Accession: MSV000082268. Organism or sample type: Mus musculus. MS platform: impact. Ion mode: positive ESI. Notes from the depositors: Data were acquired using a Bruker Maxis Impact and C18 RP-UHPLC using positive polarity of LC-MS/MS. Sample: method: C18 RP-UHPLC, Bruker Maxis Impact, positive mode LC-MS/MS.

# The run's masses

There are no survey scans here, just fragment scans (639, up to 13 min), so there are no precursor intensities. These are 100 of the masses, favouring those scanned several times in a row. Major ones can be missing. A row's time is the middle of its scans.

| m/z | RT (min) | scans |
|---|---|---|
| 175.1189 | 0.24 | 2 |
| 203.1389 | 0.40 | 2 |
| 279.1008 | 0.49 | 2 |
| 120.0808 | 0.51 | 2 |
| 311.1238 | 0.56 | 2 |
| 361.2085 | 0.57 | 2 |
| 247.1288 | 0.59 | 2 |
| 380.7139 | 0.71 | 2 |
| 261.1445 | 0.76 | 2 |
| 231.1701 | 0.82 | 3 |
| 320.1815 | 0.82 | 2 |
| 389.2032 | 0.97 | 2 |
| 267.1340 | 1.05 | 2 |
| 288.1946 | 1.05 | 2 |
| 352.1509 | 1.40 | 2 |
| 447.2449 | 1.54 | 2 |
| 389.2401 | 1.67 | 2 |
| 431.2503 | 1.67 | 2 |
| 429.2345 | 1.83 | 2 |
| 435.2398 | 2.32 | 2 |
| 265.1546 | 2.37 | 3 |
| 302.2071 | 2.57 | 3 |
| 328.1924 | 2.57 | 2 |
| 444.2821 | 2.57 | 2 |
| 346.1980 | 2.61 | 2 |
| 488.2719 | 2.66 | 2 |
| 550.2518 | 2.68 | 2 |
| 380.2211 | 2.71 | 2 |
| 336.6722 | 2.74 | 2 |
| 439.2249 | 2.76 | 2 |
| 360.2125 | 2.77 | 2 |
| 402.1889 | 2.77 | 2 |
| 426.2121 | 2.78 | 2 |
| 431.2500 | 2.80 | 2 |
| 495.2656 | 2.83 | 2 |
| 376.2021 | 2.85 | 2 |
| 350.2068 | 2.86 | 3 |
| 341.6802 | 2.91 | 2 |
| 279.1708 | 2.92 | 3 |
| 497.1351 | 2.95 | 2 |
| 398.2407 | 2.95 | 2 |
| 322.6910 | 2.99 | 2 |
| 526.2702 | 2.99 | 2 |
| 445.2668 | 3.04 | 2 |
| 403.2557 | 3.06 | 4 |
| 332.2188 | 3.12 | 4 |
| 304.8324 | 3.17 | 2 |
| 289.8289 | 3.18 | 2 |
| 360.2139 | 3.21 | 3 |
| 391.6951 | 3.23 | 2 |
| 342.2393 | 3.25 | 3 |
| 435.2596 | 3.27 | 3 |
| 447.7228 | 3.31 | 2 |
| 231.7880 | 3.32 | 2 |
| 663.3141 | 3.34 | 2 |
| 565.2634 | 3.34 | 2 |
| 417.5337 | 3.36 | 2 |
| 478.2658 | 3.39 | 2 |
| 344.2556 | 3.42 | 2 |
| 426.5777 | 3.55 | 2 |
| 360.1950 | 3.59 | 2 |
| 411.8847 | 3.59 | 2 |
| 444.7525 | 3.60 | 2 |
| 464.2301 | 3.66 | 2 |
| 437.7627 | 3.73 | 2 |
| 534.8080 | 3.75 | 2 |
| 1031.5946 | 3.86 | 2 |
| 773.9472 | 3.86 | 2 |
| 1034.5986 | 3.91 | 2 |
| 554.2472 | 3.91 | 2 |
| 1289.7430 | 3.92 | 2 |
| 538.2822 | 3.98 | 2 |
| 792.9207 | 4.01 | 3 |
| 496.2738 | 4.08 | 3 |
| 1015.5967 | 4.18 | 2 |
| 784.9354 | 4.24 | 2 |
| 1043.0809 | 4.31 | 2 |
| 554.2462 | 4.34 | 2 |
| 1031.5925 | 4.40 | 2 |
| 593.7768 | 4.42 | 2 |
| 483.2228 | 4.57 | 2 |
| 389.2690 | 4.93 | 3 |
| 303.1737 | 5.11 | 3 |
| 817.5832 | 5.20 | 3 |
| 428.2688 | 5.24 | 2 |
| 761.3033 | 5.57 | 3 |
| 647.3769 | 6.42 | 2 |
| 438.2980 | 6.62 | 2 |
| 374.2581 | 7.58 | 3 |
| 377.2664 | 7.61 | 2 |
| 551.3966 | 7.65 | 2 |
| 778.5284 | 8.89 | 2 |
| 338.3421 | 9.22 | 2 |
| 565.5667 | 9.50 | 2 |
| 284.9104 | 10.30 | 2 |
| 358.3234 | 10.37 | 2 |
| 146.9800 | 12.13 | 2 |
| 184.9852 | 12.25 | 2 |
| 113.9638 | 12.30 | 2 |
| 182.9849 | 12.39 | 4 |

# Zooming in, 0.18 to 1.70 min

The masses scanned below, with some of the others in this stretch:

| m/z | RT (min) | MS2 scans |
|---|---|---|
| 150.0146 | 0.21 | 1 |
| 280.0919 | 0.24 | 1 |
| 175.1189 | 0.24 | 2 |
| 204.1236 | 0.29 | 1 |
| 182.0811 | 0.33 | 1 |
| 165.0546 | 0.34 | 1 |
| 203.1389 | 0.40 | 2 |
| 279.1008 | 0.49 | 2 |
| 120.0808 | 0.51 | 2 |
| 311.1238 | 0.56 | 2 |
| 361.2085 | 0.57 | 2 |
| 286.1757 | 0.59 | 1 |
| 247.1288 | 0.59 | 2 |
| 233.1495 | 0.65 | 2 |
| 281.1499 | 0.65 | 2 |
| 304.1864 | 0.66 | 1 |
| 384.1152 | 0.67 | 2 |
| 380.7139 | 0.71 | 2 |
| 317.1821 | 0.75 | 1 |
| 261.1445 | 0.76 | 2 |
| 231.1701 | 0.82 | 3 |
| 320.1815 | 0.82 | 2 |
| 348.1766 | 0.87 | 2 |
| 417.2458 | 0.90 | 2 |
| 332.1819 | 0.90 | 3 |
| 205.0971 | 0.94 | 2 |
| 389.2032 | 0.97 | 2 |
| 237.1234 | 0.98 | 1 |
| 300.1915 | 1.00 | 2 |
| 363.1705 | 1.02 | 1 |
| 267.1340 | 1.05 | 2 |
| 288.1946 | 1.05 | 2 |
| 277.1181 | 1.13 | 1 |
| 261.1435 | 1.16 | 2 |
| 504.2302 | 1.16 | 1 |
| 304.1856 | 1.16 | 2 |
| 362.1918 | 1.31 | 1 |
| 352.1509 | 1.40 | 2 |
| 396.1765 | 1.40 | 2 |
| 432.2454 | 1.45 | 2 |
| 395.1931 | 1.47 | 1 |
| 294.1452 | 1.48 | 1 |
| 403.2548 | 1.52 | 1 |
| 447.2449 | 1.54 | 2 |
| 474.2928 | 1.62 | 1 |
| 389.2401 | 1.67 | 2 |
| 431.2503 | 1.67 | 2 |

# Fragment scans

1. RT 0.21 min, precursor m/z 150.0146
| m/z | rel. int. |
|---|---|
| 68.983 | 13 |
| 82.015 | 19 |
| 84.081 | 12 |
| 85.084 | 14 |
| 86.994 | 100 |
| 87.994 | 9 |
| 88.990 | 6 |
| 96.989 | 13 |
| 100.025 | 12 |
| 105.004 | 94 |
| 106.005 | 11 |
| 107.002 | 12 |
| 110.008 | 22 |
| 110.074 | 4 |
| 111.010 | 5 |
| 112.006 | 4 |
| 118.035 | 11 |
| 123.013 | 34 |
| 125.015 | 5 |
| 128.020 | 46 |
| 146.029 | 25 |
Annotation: Likely magnesium adduct ion: MgC4H7O3Na+.

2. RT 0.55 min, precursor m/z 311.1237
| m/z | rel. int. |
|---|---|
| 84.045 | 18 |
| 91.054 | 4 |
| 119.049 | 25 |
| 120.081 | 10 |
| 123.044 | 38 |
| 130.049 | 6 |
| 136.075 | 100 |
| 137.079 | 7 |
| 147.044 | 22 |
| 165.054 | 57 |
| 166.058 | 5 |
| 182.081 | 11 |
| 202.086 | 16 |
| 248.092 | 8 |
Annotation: Diagnostic: 136.075 tyrosine immonium. Neutral formula C14H18N2O6 ([M+H]+); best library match Glutamyltyrosine, SMILES NC(CCC(=O)NC(Cc1ccc(O)cc1)C(=O)O)C(=O)O. Compound class: Organic acids and derivatives / Carboxylic acids and derivatives.

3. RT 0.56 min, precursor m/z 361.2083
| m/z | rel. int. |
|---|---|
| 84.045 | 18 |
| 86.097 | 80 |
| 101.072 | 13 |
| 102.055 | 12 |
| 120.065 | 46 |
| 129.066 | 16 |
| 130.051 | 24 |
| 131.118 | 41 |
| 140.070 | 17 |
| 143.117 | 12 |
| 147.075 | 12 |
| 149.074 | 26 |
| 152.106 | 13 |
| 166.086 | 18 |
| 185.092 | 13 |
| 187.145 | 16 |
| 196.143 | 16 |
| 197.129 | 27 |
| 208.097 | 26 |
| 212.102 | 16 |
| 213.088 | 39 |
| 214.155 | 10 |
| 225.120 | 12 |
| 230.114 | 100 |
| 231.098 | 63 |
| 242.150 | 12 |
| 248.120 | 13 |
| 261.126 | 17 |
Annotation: Likely formula C15H28N4O6 ([M+H]+, ion C15H29N4O6+).

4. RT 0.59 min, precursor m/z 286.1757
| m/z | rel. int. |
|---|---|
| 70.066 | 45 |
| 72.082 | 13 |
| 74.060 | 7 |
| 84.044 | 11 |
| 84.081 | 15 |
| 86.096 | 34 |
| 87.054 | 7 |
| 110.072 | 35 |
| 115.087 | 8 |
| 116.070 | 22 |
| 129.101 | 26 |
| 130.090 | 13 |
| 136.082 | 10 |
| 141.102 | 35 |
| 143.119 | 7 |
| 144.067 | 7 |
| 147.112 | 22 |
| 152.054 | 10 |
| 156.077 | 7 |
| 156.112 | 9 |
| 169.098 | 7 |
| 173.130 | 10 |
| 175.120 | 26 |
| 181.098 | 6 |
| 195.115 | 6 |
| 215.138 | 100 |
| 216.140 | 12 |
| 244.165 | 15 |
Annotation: Likely formula C13H23N3O4 ([M+H]+, ion C13H24N3O4+).
Chance of each structure for C13H23N3O4 [M+H]+:
Ala-Pro-Val, CC(N)C(=O)N1CCCC1C(=O)NC(C(=O)O)C(C)C 0.27
something else 0.73

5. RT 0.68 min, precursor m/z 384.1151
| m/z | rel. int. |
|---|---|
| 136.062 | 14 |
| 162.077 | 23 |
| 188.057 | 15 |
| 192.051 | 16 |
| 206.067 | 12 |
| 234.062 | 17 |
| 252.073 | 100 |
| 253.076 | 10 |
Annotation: Level 2: S-N6-succinyladenosine | C14H17N5O8 | [M+H]+ | O=C(O)CC(Nc1ncnc2c1ncn2C1OC(CO)C(O)C1O)C(=O)O. Class: Nucleosides, nucleotides, and analogues / Purine nucleosides.

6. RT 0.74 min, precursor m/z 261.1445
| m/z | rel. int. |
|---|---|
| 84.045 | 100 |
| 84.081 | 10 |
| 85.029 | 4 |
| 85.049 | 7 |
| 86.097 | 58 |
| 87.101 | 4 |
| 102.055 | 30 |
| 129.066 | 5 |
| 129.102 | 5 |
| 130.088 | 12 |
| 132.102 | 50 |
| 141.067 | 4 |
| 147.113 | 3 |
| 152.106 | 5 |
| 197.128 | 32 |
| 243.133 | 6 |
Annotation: Likely formula C11H20N2O5 ([M+H]+, ion C11H21N2O5+). Class: Carboxylic acids and derivatives.
Chance of each structure for C11H20N2O5 [M+H]+:
Glu-Leu, CC(C)CC(NC(=O)C(N)CCC(=O)O)C(=O)O 0.50
glutamylisoleucine, CCC(C)C(NC(=O)C(N)CCC(=O)O)C(=O)O 0.04
something else 0.46

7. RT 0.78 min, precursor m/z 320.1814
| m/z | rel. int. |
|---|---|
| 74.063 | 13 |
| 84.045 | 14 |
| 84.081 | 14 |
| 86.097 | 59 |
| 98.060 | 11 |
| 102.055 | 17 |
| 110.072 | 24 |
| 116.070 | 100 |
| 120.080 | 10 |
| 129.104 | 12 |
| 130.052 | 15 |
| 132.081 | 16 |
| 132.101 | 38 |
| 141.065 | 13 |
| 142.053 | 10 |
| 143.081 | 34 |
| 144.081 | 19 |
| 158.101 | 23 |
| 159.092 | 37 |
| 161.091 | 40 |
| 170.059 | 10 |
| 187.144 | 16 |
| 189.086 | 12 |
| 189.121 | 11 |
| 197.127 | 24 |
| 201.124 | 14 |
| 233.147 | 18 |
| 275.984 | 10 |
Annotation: Assigned product ions: 116.070 C5H10NO2+, 86.097 C5H12N+. Likely formula C13H25N3O6 ([M+H]+, ion C13H26N3O6+).
Chance of each structure for C13H25N3O6 [M+H]+:
Ser-Thr-Ile, CCC(C)C(NC(=O)C(NC(=O)C(N)CO)C(C)O)C(=O)O 0.14
Ser-Thr-Leu, CC(C)CC(NC(=O)C(NC(=O)C(N)CO)C(C)O)C(=O)O 0.10
something else 0.76

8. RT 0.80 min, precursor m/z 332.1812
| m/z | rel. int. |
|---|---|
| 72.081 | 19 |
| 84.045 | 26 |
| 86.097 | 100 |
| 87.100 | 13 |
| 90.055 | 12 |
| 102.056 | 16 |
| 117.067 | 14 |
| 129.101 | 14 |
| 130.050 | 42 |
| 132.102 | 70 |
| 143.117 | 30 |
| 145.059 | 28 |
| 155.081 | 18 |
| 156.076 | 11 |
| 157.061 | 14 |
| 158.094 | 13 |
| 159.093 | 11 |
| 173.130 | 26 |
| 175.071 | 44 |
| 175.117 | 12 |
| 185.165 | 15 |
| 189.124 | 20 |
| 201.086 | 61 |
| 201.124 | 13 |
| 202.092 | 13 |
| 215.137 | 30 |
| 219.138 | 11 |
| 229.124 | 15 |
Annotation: Likely formula C14H25N3O6 ([M+H]+, ion C14H26N3O6+).

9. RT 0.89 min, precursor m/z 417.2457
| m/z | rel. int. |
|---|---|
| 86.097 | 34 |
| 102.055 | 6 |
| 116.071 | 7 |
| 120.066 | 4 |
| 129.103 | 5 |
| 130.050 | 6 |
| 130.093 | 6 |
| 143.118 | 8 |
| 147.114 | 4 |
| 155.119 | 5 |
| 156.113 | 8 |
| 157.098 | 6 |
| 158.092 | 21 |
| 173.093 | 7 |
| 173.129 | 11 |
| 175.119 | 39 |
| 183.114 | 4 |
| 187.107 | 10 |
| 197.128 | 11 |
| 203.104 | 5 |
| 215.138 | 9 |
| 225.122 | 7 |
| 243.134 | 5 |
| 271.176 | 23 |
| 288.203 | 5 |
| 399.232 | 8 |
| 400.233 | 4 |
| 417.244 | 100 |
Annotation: Likely formula C17H32N6O6 ([M+H]+, ion C17H33N6O6+). Class: Polypeptides.

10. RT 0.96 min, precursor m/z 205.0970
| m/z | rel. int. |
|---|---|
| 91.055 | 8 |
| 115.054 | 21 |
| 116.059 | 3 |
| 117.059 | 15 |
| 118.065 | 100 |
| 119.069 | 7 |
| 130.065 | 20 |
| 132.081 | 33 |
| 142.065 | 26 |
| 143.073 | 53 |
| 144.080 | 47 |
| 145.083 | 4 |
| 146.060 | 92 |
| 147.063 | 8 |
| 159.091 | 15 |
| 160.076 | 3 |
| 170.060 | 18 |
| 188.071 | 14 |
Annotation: Tryptophan, C11H12N2O2, [M+H]+, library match (level 2). SMILES NC(Cc1c[nH]c2ccccc12)C(=O)O. (Indoles and derivatives)

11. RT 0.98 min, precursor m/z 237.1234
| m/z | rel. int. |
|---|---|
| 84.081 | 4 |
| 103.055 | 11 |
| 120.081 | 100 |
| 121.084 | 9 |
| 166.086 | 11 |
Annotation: Likely formula C12H16N2O3 ([M+H]+, ion C12H17N2O3+). Class: Carboxylic acids and derivatives.

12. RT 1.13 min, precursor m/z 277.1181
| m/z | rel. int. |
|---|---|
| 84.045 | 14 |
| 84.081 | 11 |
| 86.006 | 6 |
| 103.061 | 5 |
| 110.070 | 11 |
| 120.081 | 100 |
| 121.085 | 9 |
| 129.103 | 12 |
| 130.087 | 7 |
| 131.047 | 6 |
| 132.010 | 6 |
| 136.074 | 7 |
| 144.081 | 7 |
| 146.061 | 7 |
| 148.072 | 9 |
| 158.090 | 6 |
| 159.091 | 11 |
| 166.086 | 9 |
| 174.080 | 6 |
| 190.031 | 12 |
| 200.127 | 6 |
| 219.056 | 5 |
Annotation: Assigned product ions: 166.086 C9H12NO2+, 159.091 C10H11N2+, 146.061 C9H8NO+, 84.081 C5H10N+. Likely formula C14H16N2O4 ([M+H]+, ion C14H17N2O4+). Class: Carboxylic acids and derivatives.
Chance of each structure for C14H18N2O5 [M+H-H2O]+:
Glutamylphenylalanine, NC(CCC(=O)NC(Cc1ccccc1)C(=O)O)C(=O)O 0.14
something else 0.86

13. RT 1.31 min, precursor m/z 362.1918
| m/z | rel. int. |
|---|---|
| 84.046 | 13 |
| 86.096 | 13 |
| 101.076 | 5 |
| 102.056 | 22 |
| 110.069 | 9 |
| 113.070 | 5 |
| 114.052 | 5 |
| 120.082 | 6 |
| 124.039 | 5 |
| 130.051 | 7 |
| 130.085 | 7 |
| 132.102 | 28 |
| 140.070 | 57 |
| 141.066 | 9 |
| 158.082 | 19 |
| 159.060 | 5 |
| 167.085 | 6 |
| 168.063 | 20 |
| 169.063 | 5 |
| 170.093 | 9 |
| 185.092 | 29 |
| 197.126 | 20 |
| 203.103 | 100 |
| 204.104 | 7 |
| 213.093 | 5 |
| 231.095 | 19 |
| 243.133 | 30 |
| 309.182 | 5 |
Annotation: Likely formula C15H27N3O7 ([M+H]+, ion C15H28N3O7+).
Chance of each structure for C15H27N3O7 [M+H]+:
Thr-Glu-Leu, CC(C)CC(NC(=O)C(CCC(=O)O)NC(=O)C(N)C(C)O)C(=O)O 0.16
Thr-Glu-Ile, CCC(C)C(NC(=O)C(CCC(=O)O)NC(=O)C(N)C(C)O)C(=O)O 0.14
something else 0.70

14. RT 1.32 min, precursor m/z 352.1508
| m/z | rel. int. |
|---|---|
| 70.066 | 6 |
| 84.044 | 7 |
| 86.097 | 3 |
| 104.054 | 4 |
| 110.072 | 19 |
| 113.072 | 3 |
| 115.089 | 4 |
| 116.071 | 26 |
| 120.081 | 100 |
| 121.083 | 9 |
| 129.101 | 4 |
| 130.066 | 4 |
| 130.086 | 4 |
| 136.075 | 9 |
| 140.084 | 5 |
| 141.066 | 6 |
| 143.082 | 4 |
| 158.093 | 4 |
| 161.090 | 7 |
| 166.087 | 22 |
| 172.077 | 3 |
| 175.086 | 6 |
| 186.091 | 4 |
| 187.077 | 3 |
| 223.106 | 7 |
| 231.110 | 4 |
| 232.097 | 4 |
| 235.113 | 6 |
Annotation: Likely formula C16H21N3O6 ([M+H]+, ion C16H22N3O6+).

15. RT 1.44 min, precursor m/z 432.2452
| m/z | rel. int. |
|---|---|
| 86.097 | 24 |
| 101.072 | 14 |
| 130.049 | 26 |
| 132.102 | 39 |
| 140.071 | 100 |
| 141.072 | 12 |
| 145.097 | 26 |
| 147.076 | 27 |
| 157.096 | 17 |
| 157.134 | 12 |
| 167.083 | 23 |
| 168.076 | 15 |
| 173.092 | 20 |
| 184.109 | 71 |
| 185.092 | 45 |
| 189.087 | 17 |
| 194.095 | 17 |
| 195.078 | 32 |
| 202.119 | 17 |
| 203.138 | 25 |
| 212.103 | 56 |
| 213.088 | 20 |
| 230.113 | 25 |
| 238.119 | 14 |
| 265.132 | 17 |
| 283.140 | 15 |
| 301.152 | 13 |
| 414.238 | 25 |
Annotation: Likely formula C18H33N5O7 ([M+H]+, ion C18H34N5O7+).
Chance of each structure for C18H33N5O7 [M+H]+:
CC(C)CC(NC(=O)C(C)NC(=O)C(NC(=O)C(N)CCC(N)=O)C(C)O)C(=O)O (in silico) 0.09
CCC(C)C(NC(=O)C(C)NC(=O)C(NC(=O)C(N)CCC(N)=O)C(C)O)C(=O)O (in silico) 0.05
something else 0.86

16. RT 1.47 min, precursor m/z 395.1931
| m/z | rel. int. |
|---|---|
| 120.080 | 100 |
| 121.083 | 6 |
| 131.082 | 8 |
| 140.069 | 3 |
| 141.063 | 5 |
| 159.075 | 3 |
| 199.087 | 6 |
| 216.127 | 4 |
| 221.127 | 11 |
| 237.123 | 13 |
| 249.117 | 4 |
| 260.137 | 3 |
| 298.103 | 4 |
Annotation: Likely formula C18H26N4O6 ([M+H]+, ion C18H27N4O6+). Class: Polypeptides.
Chance of each structure for C18H26N4O6 [M+H]+:
CC(NC(=O)C(Cc1ccccc1)NC(=O)C(NC(=O)CN)C(C)O)C(=O)O (in silico) 0.20
something else 0.80

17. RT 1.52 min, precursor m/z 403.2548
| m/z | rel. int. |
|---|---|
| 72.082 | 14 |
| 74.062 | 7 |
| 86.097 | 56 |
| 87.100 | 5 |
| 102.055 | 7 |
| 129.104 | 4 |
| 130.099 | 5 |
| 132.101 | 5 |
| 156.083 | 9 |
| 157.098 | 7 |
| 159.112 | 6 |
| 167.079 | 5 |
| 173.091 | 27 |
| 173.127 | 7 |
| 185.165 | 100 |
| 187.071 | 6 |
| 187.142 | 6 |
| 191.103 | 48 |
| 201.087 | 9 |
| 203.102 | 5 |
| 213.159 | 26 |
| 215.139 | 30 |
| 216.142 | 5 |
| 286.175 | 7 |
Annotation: Peaks explained: 191.103 C7H15N2O4+, 185.165 C10H21N2O+, 86.097 C5H12N+. Likely formula C18H34N4O6 ([M+H]+, ion C18H35N4O6+). Class: Polypeptides.

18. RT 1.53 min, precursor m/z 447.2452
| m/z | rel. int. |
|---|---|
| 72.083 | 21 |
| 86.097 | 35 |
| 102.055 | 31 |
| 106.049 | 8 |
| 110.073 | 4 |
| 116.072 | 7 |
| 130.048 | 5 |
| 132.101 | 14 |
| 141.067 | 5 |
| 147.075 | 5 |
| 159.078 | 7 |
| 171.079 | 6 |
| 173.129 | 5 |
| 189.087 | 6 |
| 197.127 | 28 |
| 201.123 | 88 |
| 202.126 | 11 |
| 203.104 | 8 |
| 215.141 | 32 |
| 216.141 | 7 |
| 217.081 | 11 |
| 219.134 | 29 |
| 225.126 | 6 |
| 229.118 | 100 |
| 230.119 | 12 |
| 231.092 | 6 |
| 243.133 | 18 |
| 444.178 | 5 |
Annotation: Likely formula C19H34N4O8 ([M+H]+, ion C19H35N4O8+). Class: Polypeptides.
Chance of each structure for C19H34N4O8 [M+H]+:
CC(C)CC(NC(=O)C(CCC(=O)O)NC(=O)C(N)C(C)C)C(=O)NC(CO)C(=O)O (in silico) 0.12
CCC(C)C(NC(=O)C(CCC(=O)O)NC(=O)C(N)C(C)C)C(=O)NC(CO)C(=O)O (in silico) 0.05
something else 0.83

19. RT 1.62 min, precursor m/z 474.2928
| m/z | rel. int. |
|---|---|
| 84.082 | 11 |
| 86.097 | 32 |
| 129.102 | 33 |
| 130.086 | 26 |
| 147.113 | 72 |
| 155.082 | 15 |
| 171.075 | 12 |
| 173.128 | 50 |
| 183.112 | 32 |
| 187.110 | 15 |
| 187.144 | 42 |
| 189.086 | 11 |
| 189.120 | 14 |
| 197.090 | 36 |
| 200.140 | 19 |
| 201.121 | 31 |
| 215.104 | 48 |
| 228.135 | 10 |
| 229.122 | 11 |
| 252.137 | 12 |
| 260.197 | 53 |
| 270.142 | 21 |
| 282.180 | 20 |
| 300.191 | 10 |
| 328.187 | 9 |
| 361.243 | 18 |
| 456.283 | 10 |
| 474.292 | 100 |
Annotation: Likely formula C21H39N5O7 ([M+H]+, ion C21H40N5O7+). Class: Carboxylic acids and derivatives.
Chance of each structure for C21H39N5O7 [M+H]+:
CC(=O)NC(C)C(=O)NC(C(=O)NC(CC(C)C)C(=O)NC(CCCCN)C(=O)O)C(C)O (in silico) 0.13
something else 0.87

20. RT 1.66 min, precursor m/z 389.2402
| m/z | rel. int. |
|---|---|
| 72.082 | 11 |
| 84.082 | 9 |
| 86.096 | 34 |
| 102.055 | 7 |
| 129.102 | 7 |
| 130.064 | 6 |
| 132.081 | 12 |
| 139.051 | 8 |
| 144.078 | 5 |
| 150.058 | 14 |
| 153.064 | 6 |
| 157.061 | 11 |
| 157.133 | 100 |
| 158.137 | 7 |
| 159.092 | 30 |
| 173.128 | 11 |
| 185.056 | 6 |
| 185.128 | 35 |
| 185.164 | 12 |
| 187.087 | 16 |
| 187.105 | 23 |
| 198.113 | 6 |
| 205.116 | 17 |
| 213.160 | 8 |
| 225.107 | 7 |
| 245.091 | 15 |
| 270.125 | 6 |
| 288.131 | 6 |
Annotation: Likely formula C17H32N4O6 ([M+H]+, ion C17H33N4O6+). Class: Polypeptides.

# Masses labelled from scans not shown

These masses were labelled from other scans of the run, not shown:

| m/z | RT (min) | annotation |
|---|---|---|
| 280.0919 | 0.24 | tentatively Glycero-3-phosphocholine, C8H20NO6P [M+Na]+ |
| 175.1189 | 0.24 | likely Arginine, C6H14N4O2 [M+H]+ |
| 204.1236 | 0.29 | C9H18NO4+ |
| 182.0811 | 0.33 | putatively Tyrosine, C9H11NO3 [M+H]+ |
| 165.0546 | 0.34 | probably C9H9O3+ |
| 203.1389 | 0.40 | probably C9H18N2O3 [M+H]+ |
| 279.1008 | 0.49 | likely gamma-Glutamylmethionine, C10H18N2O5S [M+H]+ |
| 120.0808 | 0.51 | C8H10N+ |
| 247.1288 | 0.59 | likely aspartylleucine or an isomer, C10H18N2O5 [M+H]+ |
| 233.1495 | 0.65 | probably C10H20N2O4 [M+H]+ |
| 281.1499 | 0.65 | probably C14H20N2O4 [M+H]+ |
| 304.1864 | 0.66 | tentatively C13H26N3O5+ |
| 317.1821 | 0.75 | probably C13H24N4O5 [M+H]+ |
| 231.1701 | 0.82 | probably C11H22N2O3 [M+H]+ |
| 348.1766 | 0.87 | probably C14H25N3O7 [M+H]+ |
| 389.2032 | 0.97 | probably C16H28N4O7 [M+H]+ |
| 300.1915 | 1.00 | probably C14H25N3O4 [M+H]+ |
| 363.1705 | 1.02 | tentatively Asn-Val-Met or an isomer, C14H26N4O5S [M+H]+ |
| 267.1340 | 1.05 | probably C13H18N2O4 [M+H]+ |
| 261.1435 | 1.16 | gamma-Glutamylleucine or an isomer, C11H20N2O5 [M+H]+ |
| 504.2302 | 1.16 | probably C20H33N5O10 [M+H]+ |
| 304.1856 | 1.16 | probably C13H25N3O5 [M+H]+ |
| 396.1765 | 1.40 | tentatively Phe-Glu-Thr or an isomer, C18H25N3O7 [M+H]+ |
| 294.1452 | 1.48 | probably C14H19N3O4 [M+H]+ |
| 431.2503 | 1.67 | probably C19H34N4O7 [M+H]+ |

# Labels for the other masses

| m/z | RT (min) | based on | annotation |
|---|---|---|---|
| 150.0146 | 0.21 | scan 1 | probably a magnesium adduct ion |
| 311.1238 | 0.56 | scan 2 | putatively Glutamyltyrosine, C14H18N2O6 [M+H]+ |
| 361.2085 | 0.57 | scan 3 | probably C15H28N4O6 [M+H]+ |
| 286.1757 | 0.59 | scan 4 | probably C13H23N3O4 [M+H]+ |
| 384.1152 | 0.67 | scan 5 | putatively S-N6-succinyladenosine, C14H17N5O8 [M+H]+ |
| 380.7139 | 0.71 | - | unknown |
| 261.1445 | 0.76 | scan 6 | probably C11H20N2O5 [M+H]+ |
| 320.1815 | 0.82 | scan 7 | probably C13H25N3O6 [M+H]+ |
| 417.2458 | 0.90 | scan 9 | probably C17H32N6O6 [M+H]+ |
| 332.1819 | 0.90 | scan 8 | probably C14H25N3O6 [M+H]+ |
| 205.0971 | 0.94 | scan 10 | putatively Tryptophan, C11H12N2O2 [M+H]+ |
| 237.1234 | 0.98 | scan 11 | probably C12H16N2O3 [M+H]+ |
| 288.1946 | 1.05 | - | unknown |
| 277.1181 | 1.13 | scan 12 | probably C14H16N2O4 [M+H]+ |
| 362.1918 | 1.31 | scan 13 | probably C15H27N3O7 [M+H]+ |
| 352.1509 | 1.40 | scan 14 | probably C16H21N3O6 [M+H]+ |
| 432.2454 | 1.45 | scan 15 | probably C18H33N5O7 [M+H]+ |
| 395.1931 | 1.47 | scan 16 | probably C18H26N4O6 [M+H]+ |
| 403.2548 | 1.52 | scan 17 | probably C18H34N4O6 [M+H]+ |
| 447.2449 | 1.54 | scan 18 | probably C19H34N4O8 [M+H]+ |
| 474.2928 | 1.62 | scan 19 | probably C21H39N5O7 [M+H]+ |
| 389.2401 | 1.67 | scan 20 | probably C17H32N4O6 [M+H]+ |